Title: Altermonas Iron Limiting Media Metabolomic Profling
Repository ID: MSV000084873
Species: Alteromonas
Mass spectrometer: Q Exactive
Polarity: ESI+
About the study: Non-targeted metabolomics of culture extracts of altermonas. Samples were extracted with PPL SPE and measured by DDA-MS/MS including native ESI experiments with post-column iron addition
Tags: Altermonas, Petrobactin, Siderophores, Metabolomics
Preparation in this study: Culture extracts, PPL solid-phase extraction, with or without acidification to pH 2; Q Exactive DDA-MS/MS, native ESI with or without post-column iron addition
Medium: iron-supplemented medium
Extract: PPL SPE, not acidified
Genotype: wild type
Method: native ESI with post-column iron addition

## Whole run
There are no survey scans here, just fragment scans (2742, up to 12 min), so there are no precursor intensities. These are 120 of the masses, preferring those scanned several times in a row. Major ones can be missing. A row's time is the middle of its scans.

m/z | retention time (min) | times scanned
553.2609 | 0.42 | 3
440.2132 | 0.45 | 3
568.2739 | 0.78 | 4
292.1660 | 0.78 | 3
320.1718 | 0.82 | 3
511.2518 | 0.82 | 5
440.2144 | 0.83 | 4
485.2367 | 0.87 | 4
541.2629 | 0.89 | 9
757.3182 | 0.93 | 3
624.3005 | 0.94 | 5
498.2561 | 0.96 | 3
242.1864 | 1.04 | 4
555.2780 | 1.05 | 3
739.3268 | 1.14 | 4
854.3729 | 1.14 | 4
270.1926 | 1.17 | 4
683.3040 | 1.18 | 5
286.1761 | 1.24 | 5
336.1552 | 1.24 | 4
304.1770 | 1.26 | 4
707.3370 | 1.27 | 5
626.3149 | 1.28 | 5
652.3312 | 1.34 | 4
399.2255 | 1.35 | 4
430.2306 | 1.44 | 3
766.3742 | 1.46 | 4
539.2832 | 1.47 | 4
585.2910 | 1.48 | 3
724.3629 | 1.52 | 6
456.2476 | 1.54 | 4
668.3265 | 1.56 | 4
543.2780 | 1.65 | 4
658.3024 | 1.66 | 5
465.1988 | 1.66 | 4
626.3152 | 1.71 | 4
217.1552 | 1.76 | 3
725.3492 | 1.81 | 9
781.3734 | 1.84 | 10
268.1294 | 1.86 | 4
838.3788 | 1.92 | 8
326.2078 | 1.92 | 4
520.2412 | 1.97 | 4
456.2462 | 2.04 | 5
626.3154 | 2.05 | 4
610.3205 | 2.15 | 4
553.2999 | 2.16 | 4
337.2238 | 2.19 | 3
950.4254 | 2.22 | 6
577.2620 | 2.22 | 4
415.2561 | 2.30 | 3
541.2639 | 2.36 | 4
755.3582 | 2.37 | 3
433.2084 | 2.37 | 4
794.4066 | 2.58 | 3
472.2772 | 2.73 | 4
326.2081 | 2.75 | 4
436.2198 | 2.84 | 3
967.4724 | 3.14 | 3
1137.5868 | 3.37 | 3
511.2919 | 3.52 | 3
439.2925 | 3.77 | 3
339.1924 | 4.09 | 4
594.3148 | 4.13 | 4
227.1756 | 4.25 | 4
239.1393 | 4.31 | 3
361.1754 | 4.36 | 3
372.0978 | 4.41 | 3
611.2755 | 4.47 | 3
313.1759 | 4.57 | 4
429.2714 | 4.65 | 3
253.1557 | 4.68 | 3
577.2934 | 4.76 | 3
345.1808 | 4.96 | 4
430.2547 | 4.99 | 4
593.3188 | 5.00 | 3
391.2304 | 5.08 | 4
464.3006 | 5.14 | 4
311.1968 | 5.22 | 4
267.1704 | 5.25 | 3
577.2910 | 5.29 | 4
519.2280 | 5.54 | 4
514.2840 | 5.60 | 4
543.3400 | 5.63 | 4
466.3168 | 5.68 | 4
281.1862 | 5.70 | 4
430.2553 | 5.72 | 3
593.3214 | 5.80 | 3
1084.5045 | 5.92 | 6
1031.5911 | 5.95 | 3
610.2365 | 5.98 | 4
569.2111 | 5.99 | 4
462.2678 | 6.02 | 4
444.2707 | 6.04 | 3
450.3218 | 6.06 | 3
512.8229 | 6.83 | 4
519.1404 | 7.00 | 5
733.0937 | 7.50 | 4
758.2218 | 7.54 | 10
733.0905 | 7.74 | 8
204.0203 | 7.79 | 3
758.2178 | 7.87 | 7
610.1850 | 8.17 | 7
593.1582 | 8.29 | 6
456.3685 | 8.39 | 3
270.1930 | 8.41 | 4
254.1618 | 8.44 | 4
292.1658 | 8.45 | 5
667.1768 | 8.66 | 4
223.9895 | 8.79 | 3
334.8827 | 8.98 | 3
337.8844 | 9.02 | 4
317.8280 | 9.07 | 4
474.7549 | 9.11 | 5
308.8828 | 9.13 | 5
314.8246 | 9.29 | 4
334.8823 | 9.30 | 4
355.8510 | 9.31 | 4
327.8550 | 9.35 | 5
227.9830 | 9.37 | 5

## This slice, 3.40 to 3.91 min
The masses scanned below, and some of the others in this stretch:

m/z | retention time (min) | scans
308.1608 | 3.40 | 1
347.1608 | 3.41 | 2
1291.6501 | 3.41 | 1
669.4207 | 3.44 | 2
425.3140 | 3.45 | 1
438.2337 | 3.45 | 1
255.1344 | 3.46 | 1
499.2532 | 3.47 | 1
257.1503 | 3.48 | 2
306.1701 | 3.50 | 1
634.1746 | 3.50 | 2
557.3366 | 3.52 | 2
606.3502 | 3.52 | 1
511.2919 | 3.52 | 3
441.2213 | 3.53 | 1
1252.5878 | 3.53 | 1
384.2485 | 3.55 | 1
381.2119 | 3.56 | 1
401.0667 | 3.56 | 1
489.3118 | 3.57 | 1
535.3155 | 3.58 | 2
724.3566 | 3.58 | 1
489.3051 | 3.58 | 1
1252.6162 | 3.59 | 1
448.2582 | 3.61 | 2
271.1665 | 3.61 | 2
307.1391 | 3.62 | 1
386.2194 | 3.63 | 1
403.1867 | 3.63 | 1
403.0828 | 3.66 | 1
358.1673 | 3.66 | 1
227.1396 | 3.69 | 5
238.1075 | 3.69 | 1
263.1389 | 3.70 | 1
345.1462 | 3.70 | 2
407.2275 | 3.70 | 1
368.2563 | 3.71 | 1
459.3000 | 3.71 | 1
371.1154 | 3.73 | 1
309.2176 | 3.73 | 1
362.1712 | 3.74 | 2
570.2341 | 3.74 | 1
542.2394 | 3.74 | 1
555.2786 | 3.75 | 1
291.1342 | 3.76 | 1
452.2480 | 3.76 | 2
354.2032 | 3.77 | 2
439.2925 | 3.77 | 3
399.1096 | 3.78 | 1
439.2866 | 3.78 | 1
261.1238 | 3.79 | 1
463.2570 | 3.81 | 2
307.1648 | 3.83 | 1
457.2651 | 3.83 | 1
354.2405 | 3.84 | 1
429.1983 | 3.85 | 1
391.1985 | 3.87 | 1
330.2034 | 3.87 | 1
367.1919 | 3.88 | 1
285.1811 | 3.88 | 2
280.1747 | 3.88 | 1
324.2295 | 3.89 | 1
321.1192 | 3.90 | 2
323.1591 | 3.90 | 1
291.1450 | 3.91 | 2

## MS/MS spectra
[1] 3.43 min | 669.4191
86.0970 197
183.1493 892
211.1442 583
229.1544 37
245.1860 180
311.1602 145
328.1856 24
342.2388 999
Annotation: Low-mass fragments fit 86.0970 C5H12N+. Commonly read as 86.0970 (leucine or isoleucine immonium), though other structures fit. No confident formula. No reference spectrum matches.

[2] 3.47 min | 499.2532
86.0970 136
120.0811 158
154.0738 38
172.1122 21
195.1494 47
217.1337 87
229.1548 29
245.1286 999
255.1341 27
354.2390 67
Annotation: Low-mass fragments fit 120.0811 C8H10N+, 86.0970 C5H12N+. Commonly read as 120.0811 (phenylalanine immonium), though other structures fit. Candidate ion formulas, none certain: C24H36N4NaO6+, score 0.11. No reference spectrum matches.

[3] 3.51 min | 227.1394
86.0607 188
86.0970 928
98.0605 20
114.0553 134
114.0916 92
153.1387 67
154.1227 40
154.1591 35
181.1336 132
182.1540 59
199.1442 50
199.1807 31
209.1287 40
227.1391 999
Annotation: Peaks explained: 181.1336 C10H17N2O+, 114.0553 C5H8NO2+, 86.0970 C5H12N+, 86.0607 C4H8NO+. Likely formula C11H18N2O3 ([M+H]+, ion C11H19N2O3+).
Candidates for C11H18N2O3 [M+H]+, with the chance of each: CC(C)CC1NC(=O)C2C(O)CCN2C1=O, p=0.27; cyclo(L-Leu-L-4-Hyp), CC(C)CC1NC(=O)C2CC(O)CN2C1=O, p=0.12; cyclo(2-Hydroxy-Pro-Leu), CC(C)CC1NC(=O)C2(O)CCCN2C1=O, p=0.09; CCC(C)C1NC(=O)C2C(O)CCN2C1=O, p=0.06; CC(C)CC1N=C(O)C2CCC(O)N2C1=O, p=0.06; none of these, p=0.40

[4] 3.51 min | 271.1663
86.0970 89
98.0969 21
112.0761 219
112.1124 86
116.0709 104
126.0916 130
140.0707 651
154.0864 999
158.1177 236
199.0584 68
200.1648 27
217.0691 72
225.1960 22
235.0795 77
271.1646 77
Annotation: Fragments: 158.1177 C8H16NO2+, 154.0864 C8H12NO2+, 140.0707 C7H10NO2+, 126.0916 C7H12NO+, 116.0709 C5H10NO2+, 112.0761 C6H10NO+. Likely formula C13H22N2O4 ([M+H]+, ion C13H23N2O4+). Likely class: Carboxylic acids and derivatives.

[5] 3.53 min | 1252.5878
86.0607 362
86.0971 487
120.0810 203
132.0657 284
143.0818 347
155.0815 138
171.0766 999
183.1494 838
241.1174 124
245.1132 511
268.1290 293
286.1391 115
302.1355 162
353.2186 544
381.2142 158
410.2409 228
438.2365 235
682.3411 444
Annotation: Low-mass fragments fit 171.0766 C7H11N2O3+, 143.0818 C6H11N2O2+, 132.0657 C5H10NO3+, 86.0971 C5H12N+, 86.0607 C4H8NO+. Commonly read as 86.0971 (leucine or isoleucine immonium), though other structures fit. No confident formula. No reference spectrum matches.

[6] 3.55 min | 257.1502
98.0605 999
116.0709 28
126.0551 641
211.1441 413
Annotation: Assigned product ions: 211.1441 C11H19N2O2+, 126.0551 C6H8NO2+, 98.0605 C5H8NO+. Likely formula C12H20N2O4 ([M+H]+, ion C12H21N2O4+).
Candidates for C12H20N2O4 [M+H]+, with the chance of each: CCC(C)C(NC(=O)CN1CCCC1=O)C(=O)O, p=0.16; CCC(C)C(NC(=O)C1CCCN1C=O)C(=O)O (in silico), p=0.12; none of these, p=0.72

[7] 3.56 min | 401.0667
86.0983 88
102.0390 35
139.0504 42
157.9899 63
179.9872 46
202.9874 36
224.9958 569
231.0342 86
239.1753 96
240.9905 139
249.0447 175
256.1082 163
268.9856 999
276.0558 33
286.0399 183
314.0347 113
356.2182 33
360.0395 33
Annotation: Candidate ion formulas, none certain: C17H19Cl2N2O5+, score 0.12. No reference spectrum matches.

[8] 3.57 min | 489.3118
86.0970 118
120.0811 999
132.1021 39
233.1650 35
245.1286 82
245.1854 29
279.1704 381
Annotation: Candidate ion formulas, none certain: C31H41N2O3+, score 0.79. The first would be C31H40N2O3 as [M+H]+. Assuming C31H41N2O3+: peaks explained: 279.1704 C15H23N2O3+, 120.0811 C8H10N+. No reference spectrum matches.

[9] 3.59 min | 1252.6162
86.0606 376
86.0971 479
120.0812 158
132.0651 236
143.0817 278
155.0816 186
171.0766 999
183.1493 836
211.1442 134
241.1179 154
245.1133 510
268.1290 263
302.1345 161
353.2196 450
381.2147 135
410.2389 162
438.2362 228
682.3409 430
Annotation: Low-mass fragments fit 171.0766 C7H11N2O3+, 143.0817 C6H11N2O2+, 132.0651 C5H10NO3+, 86.0971 C5H12N+, 86.0606 C4H8NO+. Commonly read as 86.0971 (leucine or isoleucine immonium), though other structures fit. No confident formula. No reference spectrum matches.

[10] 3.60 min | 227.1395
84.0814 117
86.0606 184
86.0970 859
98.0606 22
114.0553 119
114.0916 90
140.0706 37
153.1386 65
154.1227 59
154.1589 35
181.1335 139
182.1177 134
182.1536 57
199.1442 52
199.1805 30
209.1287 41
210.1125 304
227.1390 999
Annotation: Peaks explained: 210.1125 C11H16NO3+, 182.1177 C10H16NO2+, 181.1335 C10H17N2O+, 114.0553 C5H8NO2+, 86.0970 C5H12N+, 86.0606 C4H8NO+. Likely formula C11H18N2O3 ([M+H]+, ion C11H19N2O3+). Likely class: Carboxylic acids and derivatives.
Candidates for C11H18N2O3 [M+H]+, with the chance of each: cyclo(L-Leu-L-4-Hyp), CC(C)CC1NC(=O)C2CC(O)CN2C1=O, p=0.15; CC(C)CC1NC(=O)C2C(O)CCN2C1=O, p=0.11; CCC(C)C1NC(=O)C2CC(O)CN2C1=O, p=0.06; CCC(C)C1NC(=O)C2C(O)CCN2C1=O, p=0.04; CC(C)CC1N=C(O)C2CCC(O)N2C1=O, p=0.03; none of these, p=0.61

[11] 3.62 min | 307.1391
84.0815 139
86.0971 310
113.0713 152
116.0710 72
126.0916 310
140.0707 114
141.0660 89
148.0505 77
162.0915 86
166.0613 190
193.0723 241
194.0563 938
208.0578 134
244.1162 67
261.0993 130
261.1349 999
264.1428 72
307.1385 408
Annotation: Low-mass fragments fit 140.0707 C7H10NO2+, 126.0916 C7H12NO+, 113.0713 C5H9N2O+, 86.0971 C5H12N+, 84.0815 C5H10N+. Commonly read as 86.0971 (leucine or isoleucine immonium), though other structures fit. No confident formula. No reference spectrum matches.

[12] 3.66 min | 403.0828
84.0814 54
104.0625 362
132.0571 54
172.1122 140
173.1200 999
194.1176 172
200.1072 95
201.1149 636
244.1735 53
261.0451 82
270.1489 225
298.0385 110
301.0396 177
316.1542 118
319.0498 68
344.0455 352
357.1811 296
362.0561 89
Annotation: Low-mass fragments fit 172.1122 C12H14N+, 84.0814 C5H10N+. No confident formula. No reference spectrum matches.

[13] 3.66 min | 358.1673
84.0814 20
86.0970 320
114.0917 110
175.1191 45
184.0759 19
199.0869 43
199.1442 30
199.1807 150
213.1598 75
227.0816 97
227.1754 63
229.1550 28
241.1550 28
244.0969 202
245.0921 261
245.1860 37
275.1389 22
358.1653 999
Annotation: Low-mass fragments fit 114.0917 C6H12NO+, 86.0970 C5H12N+, 84.0814 C5H10N+. No confident formula. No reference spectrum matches.

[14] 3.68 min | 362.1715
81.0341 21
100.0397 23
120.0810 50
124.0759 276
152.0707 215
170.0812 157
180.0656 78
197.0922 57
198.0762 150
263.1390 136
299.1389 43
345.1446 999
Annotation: Fragment formulas: 345.1446 C18H21N2O5+, 124.0759 C7H10NO+. The ion is C18H24N3O5+. Likely class: Carboxylic acids and derivatives.

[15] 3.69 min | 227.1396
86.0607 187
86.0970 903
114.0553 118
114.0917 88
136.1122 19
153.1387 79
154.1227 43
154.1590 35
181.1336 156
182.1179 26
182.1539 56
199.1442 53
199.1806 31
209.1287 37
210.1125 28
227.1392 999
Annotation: Peaks explained: 181.1336 C10H17N2O+, 114.0553 C5H8NO2+, 86.0970 C5H12N+, 86.0607 C4H8NO+. Likely formula C11H18N2O3 ([M+H]+, ion C11H19N2O3+).
Candidates for C11H18N2O3 [M+H]+, with the chance of each: CC(C)CC1NC(=O)C2C(O)CCN2C1=O, p=0.27; cyclo(L-Leu-L-4-Hyp), CC(C)CC1NC(=O)C2CC(O)CN2C1=O, p=0.12; cyclo(2-Hydroxy-Pro-Leu), CC(C)CC1NC(=O)C2(O)CCCN2C1=O, p=0.09; CCC(C)C1NC(=O)C2C(O)CCN2C1=O, p=0.06; CC(C)CC1N=C(O)C2CCC(O)N2C1=O, p=0.06; none of these, p=0.40

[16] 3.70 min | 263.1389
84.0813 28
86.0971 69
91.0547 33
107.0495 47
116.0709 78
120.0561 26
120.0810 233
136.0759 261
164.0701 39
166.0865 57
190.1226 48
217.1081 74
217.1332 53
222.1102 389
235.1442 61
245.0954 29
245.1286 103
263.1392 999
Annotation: Mass differences fit H2O to 245.1286, CO to 235.1442, CH2O2 to 217.1332. Fragments: 245.1286 C14H17N2O2+, 136.0759 C8H10NO+, 120.0810 C8H10N+, 116.0709 C5H10NO2+. The ion is C14H19N2O3+. Likely class: Carboxylic acids and derivatives.

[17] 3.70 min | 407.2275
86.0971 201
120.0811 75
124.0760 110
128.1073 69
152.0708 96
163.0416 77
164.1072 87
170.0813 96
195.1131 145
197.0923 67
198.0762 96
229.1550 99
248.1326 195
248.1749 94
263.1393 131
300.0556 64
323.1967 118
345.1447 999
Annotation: Low-mass fragments fit 170.0813 C8H12NO3+, 164.1072 C10H14NO+, 152.0708 C8H10NO2+, 124.0760 C7H10NO+, 86.0971 C5H12N+. Commonly read as 86.0971 (leucine or isoleucine immonium), though other structures fit. No confident formula. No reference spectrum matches.

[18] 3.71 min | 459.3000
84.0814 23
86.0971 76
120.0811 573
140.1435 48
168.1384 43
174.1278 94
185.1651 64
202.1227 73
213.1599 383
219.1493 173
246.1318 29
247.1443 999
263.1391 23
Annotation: Low-mass fragments fit 174.1278 C12H16N+, 120.0811 C8H10N+, 86.0971 C5H12N+. Commonly read as 120.0811 (phenylalanine immonium), though other structures fit. Candidate ion formulas, none certain: C22H43N4O4S+, score 0.37. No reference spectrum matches.

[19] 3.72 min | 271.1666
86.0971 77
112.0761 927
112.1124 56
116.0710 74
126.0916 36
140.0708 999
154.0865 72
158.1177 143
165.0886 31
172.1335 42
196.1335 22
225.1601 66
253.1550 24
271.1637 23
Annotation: Peaks explained: 158.1177 C8H16NO2+, 140.0708 C7H10NO2+, 112.0761 C6H10NO+. Likely formula C13H22N2O4 ([M+H]+, ion C13H23N2O4+). Likely class: Carboxylic acids and derivatives.

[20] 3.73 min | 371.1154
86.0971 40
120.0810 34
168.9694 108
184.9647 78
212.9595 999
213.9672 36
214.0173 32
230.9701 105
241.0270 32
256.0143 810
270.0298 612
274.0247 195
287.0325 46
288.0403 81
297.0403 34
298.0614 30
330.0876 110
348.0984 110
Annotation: Reads as iron adduct ion (FeC16H27O6+).

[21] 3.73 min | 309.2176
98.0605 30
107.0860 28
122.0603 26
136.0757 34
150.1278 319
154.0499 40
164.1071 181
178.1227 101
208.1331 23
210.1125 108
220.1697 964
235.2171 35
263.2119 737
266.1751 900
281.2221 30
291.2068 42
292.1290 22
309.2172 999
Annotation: Peaks explained: 266.1751 C15H24NO3+, 263.2119 C16H27N2O+, 220.1697 C14H22NO+. Likely formula C17H28N2O3 ([M+H]+, ion C17H29N2O3+).

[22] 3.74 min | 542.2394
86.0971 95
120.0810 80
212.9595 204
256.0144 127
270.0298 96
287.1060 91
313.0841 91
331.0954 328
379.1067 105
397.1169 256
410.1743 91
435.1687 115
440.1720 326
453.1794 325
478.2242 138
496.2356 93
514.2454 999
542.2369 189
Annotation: Mass differences fit CO to 514.2454, CH2O2 + H2O to 478.2242. Low-mass fragments fit 120.0810 C8H10N+, 86.0971 C5H12N+. No confident formula. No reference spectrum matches.

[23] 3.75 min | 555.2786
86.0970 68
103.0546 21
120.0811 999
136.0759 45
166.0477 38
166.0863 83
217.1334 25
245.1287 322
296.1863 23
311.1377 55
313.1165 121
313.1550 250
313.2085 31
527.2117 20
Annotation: Low-mass fragments fit 120.0811 C8H10N+, 86.0970 C5H12N+. Commonly read as 120.0811 (phenylalanine immonium), though other structures fit. No confident formula. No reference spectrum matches.

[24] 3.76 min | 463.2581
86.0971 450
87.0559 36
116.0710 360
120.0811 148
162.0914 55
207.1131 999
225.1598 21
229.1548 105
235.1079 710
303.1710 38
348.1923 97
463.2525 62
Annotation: Assigned ions: 235.1079 C12H15N2O3+, 207.1131 C11H15N2O2+, 86.0971 C5H12N+. Likely formula C23H34N4O6 ([M+H]+, ion C23H35N4O6+). Likely class: Polypeptides.
Candidates for C23H34N4O6 [M+H]+, with the chance of each: CCC(C)C(NC(=O)C(Cc1ccccc1)NC(=O)C(N)CO)C(=O)N1CCCC1C(=O)O (in silico), p=0.07; CC(C)CC(NC(=O)C(Cc1ccccc1)NC(=O)C(N)CO)C(=O)N1CCCC1C(=O)O (in silico), p=0.07; none of these, p=0.86

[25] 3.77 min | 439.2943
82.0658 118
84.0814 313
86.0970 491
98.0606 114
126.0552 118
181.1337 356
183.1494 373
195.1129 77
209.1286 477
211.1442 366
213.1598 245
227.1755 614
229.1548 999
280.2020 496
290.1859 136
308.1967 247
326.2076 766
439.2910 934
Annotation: Assigned product ions: 326.2076 C16H28N3O4+, 229.1548 C11H21N2O3+, 227.1755 C12H23N2O2+. Likely formula C22H38N4O5 ([M+H]+, ion C22H39N4O5+).

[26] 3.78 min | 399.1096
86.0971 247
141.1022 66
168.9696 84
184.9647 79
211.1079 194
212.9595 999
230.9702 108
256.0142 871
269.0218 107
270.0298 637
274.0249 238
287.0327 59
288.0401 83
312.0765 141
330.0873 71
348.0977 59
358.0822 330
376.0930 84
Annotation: Low-mass fragments fit 141.1022 C7H13N2O+, 86.0971 C5H12N+. Commonly read as 86.0971 (leucine or isoleucine immonium), though other structures fit. Candidate ion formulas, none certain: C14H19N6O6S+, score 0.14. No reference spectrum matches.

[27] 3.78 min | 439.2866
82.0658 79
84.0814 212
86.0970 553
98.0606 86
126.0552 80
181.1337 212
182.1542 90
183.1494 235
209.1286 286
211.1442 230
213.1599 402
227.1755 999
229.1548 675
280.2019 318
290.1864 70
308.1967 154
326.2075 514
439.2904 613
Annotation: Low-mass fragments fit 126.0552 C6H8NO2+, 98.0606 C5H8NO+, 86.0970 C5H12N+, 84.0814 C5H10N+, 82.0658 C5H8N+. Commonly read as 86.0970 (leucine or isoleucine immonium), 84.0814 (lysine or pipecolate immonium), though other structures fit. No confident formula. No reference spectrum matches.

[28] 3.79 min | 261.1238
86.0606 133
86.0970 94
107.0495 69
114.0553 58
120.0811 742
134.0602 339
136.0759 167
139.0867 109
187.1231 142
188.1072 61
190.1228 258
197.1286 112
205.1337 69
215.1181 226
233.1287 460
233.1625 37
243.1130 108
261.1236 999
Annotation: Fragment formulas: 233.1287 C13H17N2O2+, 190.1228 C12H16NO+, 134.0602 C8H8NO+, 120.0811 C8H10N+. The ion is C14H17N2O3+.

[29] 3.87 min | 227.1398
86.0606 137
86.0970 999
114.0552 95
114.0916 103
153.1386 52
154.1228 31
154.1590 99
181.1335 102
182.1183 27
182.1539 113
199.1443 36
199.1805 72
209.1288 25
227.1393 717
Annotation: Peaks explained: 181.1335 C10H17N2O+, 114.0916 C6H12NO+, 86.0970 C5H12N+, 86.0606 C4H8NO+. The ion is C11H19N2O3+.

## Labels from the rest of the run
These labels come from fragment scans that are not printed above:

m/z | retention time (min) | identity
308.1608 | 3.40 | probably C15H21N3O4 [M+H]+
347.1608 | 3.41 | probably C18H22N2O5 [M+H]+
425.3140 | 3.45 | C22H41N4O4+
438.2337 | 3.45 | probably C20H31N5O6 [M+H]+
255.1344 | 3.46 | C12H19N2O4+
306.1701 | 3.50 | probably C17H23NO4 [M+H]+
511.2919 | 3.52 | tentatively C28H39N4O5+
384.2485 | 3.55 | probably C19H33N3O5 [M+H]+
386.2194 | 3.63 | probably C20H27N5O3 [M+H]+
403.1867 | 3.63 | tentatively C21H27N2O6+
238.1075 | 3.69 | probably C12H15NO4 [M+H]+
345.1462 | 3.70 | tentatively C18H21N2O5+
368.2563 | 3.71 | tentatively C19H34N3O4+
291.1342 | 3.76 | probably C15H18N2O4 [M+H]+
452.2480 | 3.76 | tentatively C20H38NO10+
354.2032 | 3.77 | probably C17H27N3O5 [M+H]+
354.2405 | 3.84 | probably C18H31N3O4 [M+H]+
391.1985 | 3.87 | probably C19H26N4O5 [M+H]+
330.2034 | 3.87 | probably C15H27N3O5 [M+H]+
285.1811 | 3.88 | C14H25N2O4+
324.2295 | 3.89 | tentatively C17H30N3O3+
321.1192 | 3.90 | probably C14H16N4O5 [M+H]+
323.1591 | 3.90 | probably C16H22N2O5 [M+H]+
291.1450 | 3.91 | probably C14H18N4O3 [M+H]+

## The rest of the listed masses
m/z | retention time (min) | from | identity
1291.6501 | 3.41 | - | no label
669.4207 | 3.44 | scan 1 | no label
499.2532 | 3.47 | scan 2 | no label
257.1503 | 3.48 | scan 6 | probably C12H20N2O4 [M+H]+
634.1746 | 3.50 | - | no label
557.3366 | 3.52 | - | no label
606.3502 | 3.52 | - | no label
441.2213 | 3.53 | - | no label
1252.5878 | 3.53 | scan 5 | no label
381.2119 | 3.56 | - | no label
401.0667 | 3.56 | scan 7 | no label
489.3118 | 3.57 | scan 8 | no label
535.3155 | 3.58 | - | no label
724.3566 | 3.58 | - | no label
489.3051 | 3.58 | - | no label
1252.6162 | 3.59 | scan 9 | no label
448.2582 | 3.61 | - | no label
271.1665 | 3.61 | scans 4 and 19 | probably C13H22N2O4 [M+H]+
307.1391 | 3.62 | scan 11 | no label
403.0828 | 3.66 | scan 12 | no label
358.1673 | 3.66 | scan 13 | no label
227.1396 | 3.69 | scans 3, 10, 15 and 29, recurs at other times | probably C11H18N2O3 [M+H]+ (perhaps background, or a peak's tail)
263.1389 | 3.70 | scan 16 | C14H19N2O3+
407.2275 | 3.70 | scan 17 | no label
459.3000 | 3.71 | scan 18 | no label
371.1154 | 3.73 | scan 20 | probably an iron adduct ion
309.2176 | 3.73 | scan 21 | probably C17H28N2O3 [M+H]+
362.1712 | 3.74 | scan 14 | C18H24N3O5+
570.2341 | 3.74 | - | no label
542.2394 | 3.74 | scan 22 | no label
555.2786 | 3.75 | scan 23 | no label
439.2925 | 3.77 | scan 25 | probably C22H38N4O5 [M+H]+
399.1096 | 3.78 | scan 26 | no label
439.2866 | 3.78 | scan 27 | no label
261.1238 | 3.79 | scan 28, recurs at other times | C14H17N2O3+ (perhaps background, or a peak's tail)
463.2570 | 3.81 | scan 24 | probably C23H34N4O6 [M+H]+
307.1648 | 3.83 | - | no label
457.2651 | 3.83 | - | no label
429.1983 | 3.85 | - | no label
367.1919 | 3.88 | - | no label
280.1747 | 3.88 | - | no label